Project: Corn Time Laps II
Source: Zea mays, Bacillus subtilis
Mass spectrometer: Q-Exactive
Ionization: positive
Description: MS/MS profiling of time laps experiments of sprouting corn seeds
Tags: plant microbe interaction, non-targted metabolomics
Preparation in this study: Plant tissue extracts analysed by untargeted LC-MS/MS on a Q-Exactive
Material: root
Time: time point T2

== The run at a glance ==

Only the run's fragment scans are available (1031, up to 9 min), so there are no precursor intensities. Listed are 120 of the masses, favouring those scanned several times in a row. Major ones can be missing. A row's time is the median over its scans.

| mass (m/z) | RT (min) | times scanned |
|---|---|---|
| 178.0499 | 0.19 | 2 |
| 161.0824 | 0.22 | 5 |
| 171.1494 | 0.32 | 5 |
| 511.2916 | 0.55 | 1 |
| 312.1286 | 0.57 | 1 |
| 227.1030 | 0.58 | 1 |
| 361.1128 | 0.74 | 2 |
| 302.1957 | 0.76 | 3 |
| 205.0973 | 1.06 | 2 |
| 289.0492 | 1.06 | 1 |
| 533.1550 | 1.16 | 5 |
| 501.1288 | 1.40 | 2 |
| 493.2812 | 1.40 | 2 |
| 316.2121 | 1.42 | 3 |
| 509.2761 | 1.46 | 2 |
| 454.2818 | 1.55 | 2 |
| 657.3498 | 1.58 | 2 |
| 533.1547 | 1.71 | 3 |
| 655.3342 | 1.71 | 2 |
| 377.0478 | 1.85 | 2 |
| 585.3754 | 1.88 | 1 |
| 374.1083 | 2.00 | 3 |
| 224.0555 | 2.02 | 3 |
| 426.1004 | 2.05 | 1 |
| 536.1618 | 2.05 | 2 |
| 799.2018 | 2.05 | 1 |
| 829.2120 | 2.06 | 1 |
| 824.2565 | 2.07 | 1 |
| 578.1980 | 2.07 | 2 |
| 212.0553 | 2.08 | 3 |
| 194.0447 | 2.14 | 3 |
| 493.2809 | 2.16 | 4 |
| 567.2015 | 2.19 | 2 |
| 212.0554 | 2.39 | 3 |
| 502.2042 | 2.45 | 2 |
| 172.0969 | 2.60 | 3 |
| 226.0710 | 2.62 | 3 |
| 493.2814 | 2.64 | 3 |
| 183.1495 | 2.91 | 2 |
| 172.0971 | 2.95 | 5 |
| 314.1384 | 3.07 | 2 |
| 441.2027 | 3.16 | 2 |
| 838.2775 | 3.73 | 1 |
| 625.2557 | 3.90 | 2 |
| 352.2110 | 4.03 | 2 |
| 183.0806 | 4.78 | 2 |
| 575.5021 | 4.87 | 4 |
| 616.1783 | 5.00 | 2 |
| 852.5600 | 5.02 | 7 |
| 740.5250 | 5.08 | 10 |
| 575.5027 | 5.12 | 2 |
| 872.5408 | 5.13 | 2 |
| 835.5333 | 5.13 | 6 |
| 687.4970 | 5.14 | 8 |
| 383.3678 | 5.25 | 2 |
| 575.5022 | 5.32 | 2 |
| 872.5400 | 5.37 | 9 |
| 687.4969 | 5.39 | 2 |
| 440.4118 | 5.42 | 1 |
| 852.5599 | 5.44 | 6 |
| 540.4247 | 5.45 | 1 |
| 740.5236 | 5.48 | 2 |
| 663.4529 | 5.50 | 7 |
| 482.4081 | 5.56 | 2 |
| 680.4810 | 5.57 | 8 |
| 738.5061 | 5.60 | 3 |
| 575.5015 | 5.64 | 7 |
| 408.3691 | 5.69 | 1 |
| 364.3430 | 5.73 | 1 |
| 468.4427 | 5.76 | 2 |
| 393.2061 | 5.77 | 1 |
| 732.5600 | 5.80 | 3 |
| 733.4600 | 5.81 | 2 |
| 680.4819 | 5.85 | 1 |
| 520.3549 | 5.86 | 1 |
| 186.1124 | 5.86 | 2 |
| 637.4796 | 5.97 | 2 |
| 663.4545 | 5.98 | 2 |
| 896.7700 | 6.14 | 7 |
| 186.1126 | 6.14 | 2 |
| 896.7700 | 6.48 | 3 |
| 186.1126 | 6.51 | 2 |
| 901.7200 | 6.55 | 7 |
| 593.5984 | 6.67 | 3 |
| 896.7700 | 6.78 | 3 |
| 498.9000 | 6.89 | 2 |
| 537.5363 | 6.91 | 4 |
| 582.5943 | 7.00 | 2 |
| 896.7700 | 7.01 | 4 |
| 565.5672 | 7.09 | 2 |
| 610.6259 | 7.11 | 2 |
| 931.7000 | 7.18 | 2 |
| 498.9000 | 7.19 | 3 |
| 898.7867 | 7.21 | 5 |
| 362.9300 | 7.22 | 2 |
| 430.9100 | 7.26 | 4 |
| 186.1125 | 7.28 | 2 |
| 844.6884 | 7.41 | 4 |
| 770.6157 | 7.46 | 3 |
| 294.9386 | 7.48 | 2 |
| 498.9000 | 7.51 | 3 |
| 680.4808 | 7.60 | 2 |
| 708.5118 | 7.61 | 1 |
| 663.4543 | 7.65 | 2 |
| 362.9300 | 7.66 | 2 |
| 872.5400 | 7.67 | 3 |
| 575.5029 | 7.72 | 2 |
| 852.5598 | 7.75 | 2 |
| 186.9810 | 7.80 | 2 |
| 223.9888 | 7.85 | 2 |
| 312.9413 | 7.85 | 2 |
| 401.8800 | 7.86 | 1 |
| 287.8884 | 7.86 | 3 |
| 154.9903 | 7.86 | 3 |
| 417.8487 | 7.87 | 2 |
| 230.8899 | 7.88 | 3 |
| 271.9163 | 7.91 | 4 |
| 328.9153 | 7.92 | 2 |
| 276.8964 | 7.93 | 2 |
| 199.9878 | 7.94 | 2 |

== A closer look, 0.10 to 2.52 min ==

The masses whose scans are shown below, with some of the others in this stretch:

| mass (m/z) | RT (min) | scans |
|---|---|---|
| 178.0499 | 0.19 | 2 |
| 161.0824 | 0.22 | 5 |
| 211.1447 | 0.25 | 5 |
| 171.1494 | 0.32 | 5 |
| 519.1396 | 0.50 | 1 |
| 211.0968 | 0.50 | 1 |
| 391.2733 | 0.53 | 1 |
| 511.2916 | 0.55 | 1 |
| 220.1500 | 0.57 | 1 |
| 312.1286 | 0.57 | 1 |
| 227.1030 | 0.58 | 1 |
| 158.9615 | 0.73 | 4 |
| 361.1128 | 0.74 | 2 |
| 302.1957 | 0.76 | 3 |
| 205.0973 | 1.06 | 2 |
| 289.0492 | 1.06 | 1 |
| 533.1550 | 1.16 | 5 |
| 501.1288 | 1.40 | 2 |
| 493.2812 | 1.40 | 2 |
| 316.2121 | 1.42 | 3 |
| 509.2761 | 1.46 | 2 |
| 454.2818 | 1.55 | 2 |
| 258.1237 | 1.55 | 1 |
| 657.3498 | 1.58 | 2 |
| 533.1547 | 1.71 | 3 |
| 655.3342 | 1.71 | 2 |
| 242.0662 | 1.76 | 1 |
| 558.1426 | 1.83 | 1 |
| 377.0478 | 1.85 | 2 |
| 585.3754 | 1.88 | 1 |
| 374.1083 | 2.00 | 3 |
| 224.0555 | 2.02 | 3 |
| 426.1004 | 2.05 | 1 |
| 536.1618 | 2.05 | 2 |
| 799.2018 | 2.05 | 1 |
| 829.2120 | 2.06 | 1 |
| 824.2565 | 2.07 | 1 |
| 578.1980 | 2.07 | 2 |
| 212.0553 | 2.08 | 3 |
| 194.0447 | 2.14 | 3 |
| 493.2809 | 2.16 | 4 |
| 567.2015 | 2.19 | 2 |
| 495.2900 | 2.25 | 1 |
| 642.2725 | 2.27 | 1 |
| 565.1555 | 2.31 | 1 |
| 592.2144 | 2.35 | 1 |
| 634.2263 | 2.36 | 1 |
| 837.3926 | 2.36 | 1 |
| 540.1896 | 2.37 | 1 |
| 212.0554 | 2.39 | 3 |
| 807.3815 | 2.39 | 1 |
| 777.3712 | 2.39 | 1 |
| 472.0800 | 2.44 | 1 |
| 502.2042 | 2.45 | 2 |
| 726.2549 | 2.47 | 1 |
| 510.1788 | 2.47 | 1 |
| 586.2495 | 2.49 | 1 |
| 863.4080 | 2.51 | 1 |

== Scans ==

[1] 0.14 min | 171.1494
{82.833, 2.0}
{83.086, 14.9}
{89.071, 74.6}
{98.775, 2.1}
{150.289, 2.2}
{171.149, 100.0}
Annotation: Ion C9H19N2O+, likely [M+H]+ of C9H18N2O; structure open.
Possible structures for C9H18N2O [M+H]+ (probability):
- 0.04 2-amino-N-cyclohexylpropanamide, CC(N)C(=O)NC1CCCCC1
- 0.04 2-(methylamino)-N-(1-methylcyclopentyl)acetamide, CNCC(=O)NC1(C)CCCC1
- 0.04 1-Cyclohexyl-3-ethylurea, CCNC(=O)NC1CCCCC1
- 0.88 not listed
Peak formulas, by exact mass:
- 171.149 = C9H19N2O+ (precursor)
- 89.071 = C3H9N2O+ (C6H10 lost)
- 83.086 = C6H11+ (C3H8N2O lost)

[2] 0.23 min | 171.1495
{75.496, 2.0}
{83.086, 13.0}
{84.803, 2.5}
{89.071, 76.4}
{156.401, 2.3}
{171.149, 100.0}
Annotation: Ion C9H19N2O+, likely [M+H]+ of C9H18N2O; structure open.
Possible structures for C9H18N2O [M+H]+ (probability):
- 0.04 2-amino-N-cyclohexylpropanamide, CC(N)C(=O)NC1CCCCC1
- 0.04 2-(methylamino)-N-(1-methylcyclopentyl)acetamide, CNCC(=O)NC1(C)CCCC1
- 0.04 1-Cyclohexyl-3-ethylurea, CCNC(=O)NC1CCCCC1
- 0.88 not listed
Peak formulas, by exact mass:
- 171.149 = C9H19N2O+ (precursor)
- 89.071 = C3H9N2O+ (C6H10 lost)
- 83.086 = C6H11+ (C3H8N2O lost)

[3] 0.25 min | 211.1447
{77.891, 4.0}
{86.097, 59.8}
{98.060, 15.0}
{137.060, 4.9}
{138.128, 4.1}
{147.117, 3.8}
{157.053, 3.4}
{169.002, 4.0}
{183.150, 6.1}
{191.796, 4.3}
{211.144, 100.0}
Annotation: Tentatively Cyclo(proline-leucine), CC(C)CC1NC(=O)C2CCCN2C1=O or a related isomer (C11H18N2O2, [M+H]+). Likely class: Carboxylic acids and derivatives.
Possible structures for C11H18N2O2 [M+H]+ (probability):
- 0.41 Cyclo(proline-leucine), CC(C)CC1NC(=O)C2CCCN2C1=O
- 0.59 not listed
Peak formulas, by exact mass:
- 211.144 = C11H19N2O2+ (precursor)
- 183.150 = C10H19N2O+ (CO lost)
- 138.128 = C9H16N+ (C2H3NO2 lost)
- 137.060 = C8H9O2+ (C3H10N2 lost)
- 98.060 = C5H8NO+
- 86.097 = C5H12N+

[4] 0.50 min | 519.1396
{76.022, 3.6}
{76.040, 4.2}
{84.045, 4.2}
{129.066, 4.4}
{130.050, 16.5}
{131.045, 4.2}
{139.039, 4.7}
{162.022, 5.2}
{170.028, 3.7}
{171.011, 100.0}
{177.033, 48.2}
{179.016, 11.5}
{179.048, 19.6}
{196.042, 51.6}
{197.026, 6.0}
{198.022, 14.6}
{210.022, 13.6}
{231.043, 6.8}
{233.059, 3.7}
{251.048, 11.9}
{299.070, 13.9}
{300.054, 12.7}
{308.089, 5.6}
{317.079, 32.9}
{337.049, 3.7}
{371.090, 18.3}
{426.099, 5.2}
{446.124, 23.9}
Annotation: Ion C19H27N4O11S+, likely [M+H]+ of C19H26N4O11S; structure open.
Peak formulas, by exact mass:
- 446.124 = C17H24N3O9S+ (C2H3NO2 lost)
- 426.099 = C17H20N3O8S+ (C2H7NO3 lost)
- 317.079 = C12H17N2O6S+
- 300.054 = C12H14NO6S+
- 299.070 = C12H15N2O5S+
- 210.022 = C9H8NO3S+
- 198.022 = C8H8NO3S+
- 197.026 = C9H9O3S+
- 196.042 = C9H10NO2S+
- 179.016 = C9H7O2S+
- 171.011 = C7H7O3S+
- 162.022 = C5H8NO3S+
- 139.039 = C7H7O3+
- 131.045 = C4H7N2O3+
- 130.050 = C5H8NO3+
- 129.066 = C5H9N2O2+
- 84.045 = C4H6NO+
- 76.040 = C2H6NO2+

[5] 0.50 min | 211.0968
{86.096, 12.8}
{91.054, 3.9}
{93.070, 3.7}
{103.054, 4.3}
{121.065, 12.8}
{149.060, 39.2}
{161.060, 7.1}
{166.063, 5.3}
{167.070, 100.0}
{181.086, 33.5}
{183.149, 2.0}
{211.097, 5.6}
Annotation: Neutral losses: CH2O to 181.086.

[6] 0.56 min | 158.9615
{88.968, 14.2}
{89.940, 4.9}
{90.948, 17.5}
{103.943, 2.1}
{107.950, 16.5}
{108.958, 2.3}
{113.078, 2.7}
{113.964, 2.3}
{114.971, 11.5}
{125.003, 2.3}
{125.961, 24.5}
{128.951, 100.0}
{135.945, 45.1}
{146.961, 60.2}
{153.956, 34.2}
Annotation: Reads as salt cluster ion.

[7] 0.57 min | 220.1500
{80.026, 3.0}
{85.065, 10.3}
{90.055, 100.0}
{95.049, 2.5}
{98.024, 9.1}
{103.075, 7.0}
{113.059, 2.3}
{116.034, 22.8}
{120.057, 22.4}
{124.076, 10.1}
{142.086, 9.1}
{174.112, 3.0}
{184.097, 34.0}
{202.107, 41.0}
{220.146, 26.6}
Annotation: No annotation.

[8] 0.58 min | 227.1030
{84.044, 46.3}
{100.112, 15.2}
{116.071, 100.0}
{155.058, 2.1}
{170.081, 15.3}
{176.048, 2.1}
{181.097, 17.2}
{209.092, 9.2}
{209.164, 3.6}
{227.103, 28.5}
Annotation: Tentatively PyroGlu-Pro, O=C1CCC(C(=O)N2CCCC2C(=O)O)N1 or a related isomer (C10H14N2O4, [M+H]+). Likely class: Carboxylic acids and derivatives.
Peak formulas, by exact mass:
- 227.103 = C10H15N2O4+ (precursor)
- 209.092 = C10H13N2O3+ (H2O lost)
- 181.097 = C9H13N2O2+ (CH2O2 lost)
- 170.081 = C8H12NO3+ (C2H3NO lost)
- 116.071 = C5H10NO2+
- 84.044 = C4H6NO+

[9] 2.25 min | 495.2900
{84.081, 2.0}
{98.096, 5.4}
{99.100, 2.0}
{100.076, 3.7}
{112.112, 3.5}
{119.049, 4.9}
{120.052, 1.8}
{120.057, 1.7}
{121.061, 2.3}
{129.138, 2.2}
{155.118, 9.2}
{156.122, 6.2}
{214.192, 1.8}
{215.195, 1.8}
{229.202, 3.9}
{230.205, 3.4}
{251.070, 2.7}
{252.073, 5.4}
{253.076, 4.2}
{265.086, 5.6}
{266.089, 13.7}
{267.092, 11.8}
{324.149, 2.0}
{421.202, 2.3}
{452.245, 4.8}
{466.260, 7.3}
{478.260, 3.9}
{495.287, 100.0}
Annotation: Low-mass fragments fit 129.138 C7H17N2+, 112.112 C7H14N+, 98.096 C6H12N+, 84.081 C5H10N+. Candidate ion formulas, none certain: C26H43N2O5S+ 0.27.

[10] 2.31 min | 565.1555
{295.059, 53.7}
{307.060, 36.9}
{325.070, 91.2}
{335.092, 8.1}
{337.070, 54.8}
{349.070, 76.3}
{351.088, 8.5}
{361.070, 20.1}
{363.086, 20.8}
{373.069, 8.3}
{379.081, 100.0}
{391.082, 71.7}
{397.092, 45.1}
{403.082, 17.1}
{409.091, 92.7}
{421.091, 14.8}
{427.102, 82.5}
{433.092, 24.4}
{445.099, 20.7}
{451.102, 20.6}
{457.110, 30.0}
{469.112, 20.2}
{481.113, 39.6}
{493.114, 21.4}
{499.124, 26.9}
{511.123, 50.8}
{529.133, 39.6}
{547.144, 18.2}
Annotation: Composition C26H29O14+; not identified further.
Peak formulas, by exact mass:
- 547.144 = C26H27O13+ (H2O lost)
- 529.133 = C26H25O12+ (2 H2O lost)
- 511.123 = C26H23O11+ (3 H2O lost)
- 499.124 = C25H23O11+
- 493.114 = C26H21O10+
- 481.113 = C25H21O10+
- 469.112 = C24H21O10+
- 457.110 = C23H21O10+
- 451.102 = C24H19O9+
- 445.099 = C18H21O13+
- 433.092 = C24H17O8+
- 427.102 = C22H19O9+
- 421.091 = C23H17O8+
- 403.082 = C23H15O7+
- 397.092 = C21H17O8+
- 351.088 = C20H15O6+
- 337.070 = C19H13O6+
- 335.092 = C20H15O5+
- 325.070 = C18H13O6+
- 307.060 = C18H11O5+
- 295.059 = C17H11O5+

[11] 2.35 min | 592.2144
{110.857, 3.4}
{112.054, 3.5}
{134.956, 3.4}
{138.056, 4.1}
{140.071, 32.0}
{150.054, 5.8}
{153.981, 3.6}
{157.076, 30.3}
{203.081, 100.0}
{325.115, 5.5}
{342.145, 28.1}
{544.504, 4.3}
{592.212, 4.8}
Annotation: Candidate ion formulas, none certain: C27H34N3O12+ 0.10.

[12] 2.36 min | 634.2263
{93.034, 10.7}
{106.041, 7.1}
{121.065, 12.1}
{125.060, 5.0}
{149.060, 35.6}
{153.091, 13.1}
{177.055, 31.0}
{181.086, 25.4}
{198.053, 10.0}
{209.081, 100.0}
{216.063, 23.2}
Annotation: Candidate ion formulas, none certain: C27H41NO14P+ 0.20.

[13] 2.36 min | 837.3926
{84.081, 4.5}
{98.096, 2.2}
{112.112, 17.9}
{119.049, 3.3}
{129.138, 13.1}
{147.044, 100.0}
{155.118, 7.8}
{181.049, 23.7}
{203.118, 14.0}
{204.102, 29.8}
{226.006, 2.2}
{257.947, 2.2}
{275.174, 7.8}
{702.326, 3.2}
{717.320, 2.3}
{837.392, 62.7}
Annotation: Low-mass fragments fit 129.138 C7H17N2+, 112.112 C7H14N+.

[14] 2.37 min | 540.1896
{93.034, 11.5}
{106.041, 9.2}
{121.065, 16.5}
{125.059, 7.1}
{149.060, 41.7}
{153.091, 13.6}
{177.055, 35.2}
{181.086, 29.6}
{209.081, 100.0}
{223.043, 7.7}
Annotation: Candidate ion formulas, none certain: C21H34NO15+ 0.22.

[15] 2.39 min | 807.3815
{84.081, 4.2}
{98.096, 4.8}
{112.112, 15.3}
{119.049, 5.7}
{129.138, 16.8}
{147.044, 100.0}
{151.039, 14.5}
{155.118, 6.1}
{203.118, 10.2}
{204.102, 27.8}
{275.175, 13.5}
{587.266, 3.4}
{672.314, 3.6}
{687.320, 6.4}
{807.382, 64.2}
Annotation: Ion formula probably C42H55N4O12+.
Peak formulas, by exact mass:
- 807.382 = C42H55N4O12+ (precursor)
- 275.175 = C16H23N2O2+
- 204.102 = C12H14NO2+
- 203.118 = C12H15N2O+
- 155.118 = C8H15N2O+
- 151.039 = C8H7O3+
- 147.044 = C9H7O2+
- 129.138 = C7H17N2+
- 119.049 = C8H7O+
- 112.112 = C7H14N+
- 98.096 = C6H12N+
- 84.081 = C5H10N+

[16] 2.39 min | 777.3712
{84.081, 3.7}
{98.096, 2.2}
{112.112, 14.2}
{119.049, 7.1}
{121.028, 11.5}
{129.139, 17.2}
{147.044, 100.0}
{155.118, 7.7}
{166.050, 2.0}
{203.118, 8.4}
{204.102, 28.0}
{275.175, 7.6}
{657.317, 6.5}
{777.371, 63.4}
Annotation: Low-mass fragments fit 155.118 C8H15N2O+, 129.139 C7H17N2+, 112.112 C7H14N+.

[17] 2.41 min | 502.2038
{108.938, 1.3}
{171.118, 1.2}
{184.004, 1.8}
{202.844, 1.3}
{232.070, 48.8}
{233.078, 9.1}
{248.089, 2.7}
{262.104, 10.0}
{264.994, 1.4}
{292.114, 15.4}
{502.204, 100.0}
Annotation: Ion C24H33NNaO9+, likely [M+Na]+ of C24H33NO9; structure open.
Possible structures for C24H33NO9 [M+Na]+ (probability):
- 0.20 COc1cc(C(NCCO)C(CO)Oc2c(OC)cc(C=CCO)cc2OC)cc(OC)c1O (in silico)
- 0.80 not listed
Peak formulas, by exact mass:
- 502.204 = C24H33NNaO9+ (precursor)
- 292.114 = C13H19NNaO5+
- 262.104 = C12H17NNaO4+
- 248.089 = C11H15NNaO4+
- 233.078 = C11H14NaO4+
- 232.070 = C11H13NaO4+•

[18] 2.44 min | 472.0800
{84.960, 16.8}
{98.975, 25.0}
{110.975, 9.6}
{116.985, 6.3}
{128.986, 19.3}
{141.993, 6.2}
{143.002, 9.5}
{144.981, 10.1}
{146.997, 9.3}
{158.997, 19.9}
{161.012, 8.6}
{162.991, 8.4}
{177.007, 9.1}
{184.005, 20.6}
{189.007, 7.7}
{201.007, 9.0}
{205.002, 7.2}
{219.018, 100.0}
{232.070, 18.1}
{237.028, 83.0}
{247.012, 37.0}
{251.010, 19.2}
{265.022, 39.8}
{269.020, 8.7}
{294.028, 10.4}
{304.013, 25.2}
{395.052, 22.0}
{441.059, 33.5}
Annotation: Reads as metal adduct ion.

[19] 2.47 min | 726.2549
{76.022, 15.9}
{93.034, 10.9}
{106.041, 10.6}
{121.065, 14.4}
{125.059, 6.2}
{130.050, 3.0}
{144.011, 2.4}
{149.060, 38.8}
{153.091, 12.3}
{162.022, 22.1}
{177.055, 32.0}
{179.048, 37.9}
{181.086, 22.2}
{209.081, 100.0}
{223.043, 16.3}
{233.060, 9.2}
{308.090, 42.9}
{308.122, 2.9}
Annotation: Ion formula probably C32H44N3O14S+. Likely class: Carboxylic acids and derivatives.
Possible structures for C32H43N3O14S [M+H]+ (probability):
- 0.12 COc1cc(C(SCC(NC(=O)CCC(N)C(=O)O)C(=O)NCC(=O)O)C(CO)Oc2c(OC)cc(C=CCO)cc2OC)cc(OC)c1O (in silico)
- 0.88 not listed
Peak formulas, by exact mass:
- 223.043 = C11H11O3S+
- 209.081 = C11H13O4+
- 181.086 = C10H13O3+
- 177.055 = C10H9O3+
- 162.022 = C5H8NO3S+
- 153.091 = C9H13O2+
- 149.060 = C9H9O2+
- 125.059 = C7H9O2+
- 121.065 = C8H9O+
- 106.041 = C7H6O+•
- 93.034 = C6H5O+
- 76.022 = C2H6NS+

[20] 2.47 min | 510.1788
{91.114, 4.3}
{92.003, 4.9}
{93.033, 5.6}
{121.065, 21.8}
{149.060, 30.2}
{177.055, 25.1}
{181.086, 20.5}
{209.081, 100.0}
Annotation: Candidate ion formulas, none certain: C20H32NO14+ 0.17.

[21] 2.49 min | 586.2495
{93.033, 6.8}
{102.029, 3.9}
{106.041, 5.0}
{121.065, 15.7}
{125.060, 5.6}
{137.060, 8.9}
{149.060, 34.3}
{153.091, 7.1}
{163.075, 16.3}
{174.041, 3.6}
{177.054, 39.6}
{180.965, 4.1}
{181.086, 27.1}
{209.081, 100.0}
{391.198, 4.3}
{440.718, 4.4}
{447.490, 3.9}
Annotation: Tentatively Citrusin B, COc1cc(C(O)C(CO)Oc2c(OC)cc(C=CCO)cc2OC)ccc1OC1OC(CO)C(O)C(O)C1O or a related isomer (C27H36O13, [M+NH4]+).
Possible structures for C27H36O13 [M+NH4]+ (probability):
- 0.30 Citrusin B, COc1cc(C(O)C(CO)Oc2c(OC)cc(C=CCO)cc2OC)ccc1OC1OC(CO)C(O)C(O)C1O
- 0.11 Guaiacylglycerol beta-sinapyl ether 7-O-glucoside, COc1cc(C(OC2OC(CO)C(O)C(O)C2O)C(CO)Oc2c(OC)cc(C=CCO)cc2OC)ccc1O
- 0.03 COc1cc(C(O)C(CO)Oc2c(OC)cc(C=CCOC3OC(CO)C(O)C(O)C3O)cc2OC)ccc1O
- 0.56 not listed
Peak formulas, by exact mass:
- 209.081 = C11H13O4+
- 181.086 = C10H13O3+
- 177.054 = C10H9O3+
- 163.075 = C10H11O2+
- 153.091 = C9H13O2+
- 149.060 = C9H9O2+
- 137.060 = C8H9O2+
- 125.060 = C7H9O2+
- 121.065 = C8H9O+
- 93.033 = C6H5O+

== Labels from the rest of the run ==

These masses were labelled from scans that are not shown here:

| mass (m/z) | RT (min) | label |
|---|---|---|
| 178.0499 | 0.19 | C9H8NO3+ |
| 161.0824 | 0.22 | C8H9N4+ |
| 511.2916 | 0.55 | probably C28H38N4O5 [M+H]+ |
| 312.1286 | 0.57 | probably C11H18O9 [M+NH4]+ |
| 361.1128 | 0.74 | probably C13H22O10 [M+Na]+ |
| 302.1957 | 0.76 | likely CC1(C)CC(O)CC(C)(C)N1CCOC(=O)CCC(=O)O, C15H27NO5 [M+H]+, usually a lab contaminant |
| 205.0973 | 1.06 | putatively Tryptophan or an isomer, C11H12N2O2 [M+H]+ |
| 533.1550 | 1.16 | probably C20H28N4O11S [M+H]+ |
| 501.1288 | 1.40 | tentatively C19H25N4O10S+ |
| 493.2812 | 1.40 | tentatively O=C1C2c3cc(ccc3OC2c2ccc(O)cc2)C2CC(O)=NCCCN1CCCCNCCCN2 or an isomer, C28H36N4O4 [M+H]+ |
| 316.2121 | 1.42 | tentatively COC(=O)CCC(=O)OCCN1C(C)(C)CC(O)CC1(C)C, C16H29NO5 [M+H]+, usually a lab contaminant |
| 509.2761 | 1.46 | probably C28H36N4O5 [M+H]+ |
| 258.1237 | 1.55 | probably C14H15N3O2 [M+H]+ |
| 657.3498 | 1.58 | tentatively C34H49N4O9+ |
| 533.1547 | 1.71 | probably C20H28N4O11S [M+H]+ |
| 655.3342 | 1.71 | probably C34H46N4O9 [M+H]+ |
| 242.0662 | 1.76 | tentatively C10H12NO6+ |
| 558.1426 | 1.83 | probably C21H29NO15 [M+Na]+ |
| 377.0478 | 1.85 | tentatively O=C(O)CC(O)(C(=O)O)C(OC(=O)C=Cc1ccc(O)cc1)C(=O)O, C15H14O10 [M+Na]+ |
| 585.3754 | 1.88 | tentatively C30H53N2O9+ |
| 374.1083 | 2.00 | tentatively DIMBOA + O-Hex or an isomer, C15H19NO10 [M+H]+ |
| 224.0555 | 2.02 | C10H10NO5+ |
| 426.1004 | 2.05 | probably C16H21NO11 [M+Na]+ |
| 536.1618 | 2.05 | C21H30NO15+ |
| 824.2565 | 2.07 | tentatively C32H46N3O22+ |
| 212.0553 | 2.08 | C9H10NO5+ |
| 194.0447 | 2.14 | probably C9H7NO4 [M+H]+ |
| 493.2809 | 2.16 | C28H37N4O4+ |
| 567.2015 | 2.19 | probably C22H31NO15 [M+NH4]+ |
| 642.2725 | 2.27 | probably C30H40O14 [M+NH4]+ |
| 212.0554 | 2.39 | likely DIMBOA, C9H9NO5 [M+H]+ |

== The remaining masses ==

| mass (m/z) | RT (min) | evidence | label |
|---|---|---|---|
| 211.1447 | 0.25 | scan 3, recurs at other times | tentatively Cyclo(proline-leucine) or an isomer, C11H18N2O2 [M+H]+ (perhaps background, or a peak's tail) |
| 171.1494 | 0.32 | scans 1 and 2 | probably C9H18N2O [M+H]+ |
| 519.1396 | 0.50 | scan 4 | probably C19H26N4O11S [M+H]+ |
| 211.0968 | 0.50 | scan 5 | not assigned |
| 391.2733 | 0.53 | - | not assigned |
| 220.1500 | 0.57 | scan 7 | not assigned |
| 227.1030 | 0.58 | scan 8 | tentatively PyroGlu-Pro or an isomer, C10H14N2O4 [M+H]+ |
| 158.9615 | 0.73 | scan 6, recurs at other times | probably a salt cluster ion (perhaps background, or a peak's tail) |
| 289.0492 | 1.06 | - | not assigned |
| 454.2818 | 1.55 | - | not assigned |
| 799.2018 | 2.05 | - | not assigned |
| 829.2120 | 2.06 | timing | probably [2M+Na]+ of the molecule that gives 426.1004 (C16H21NO11) |
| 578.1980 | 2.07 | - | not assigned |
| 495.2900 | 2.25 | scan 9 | not assigned |
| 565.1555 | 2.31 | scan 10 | C26H29O14+ |
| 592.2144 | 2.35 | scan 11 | not assigned |
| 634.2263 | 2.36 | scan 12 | not assigned |
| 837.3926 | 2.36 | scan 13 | not assigned |
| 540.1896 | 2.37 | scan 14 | not assigned |
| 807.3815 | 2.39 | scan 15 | tentatively C42H55N4O12+ |
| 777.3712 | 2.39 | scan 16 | not assigned |
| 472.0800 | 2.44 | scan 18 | probably a metal adduct ion |
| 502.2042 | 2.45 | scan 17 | probably C24H33NO9 [M+Na]+ |
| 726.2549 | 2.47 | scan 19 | tentatively C32H44N3O14S+ |
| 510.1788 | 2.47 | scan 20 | not assigned |
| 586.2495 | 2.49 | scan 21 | tentatively Citrusin B or an isomer, C27H36O13 [M+NH4]+ |
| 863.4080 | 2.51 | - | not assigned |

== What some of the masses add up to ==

- At 2.05 min, 2 masses probably come from one molecule, C16H21NO11: 426.1004 [M+Na]+ and 829.2120 [2M+Na]+.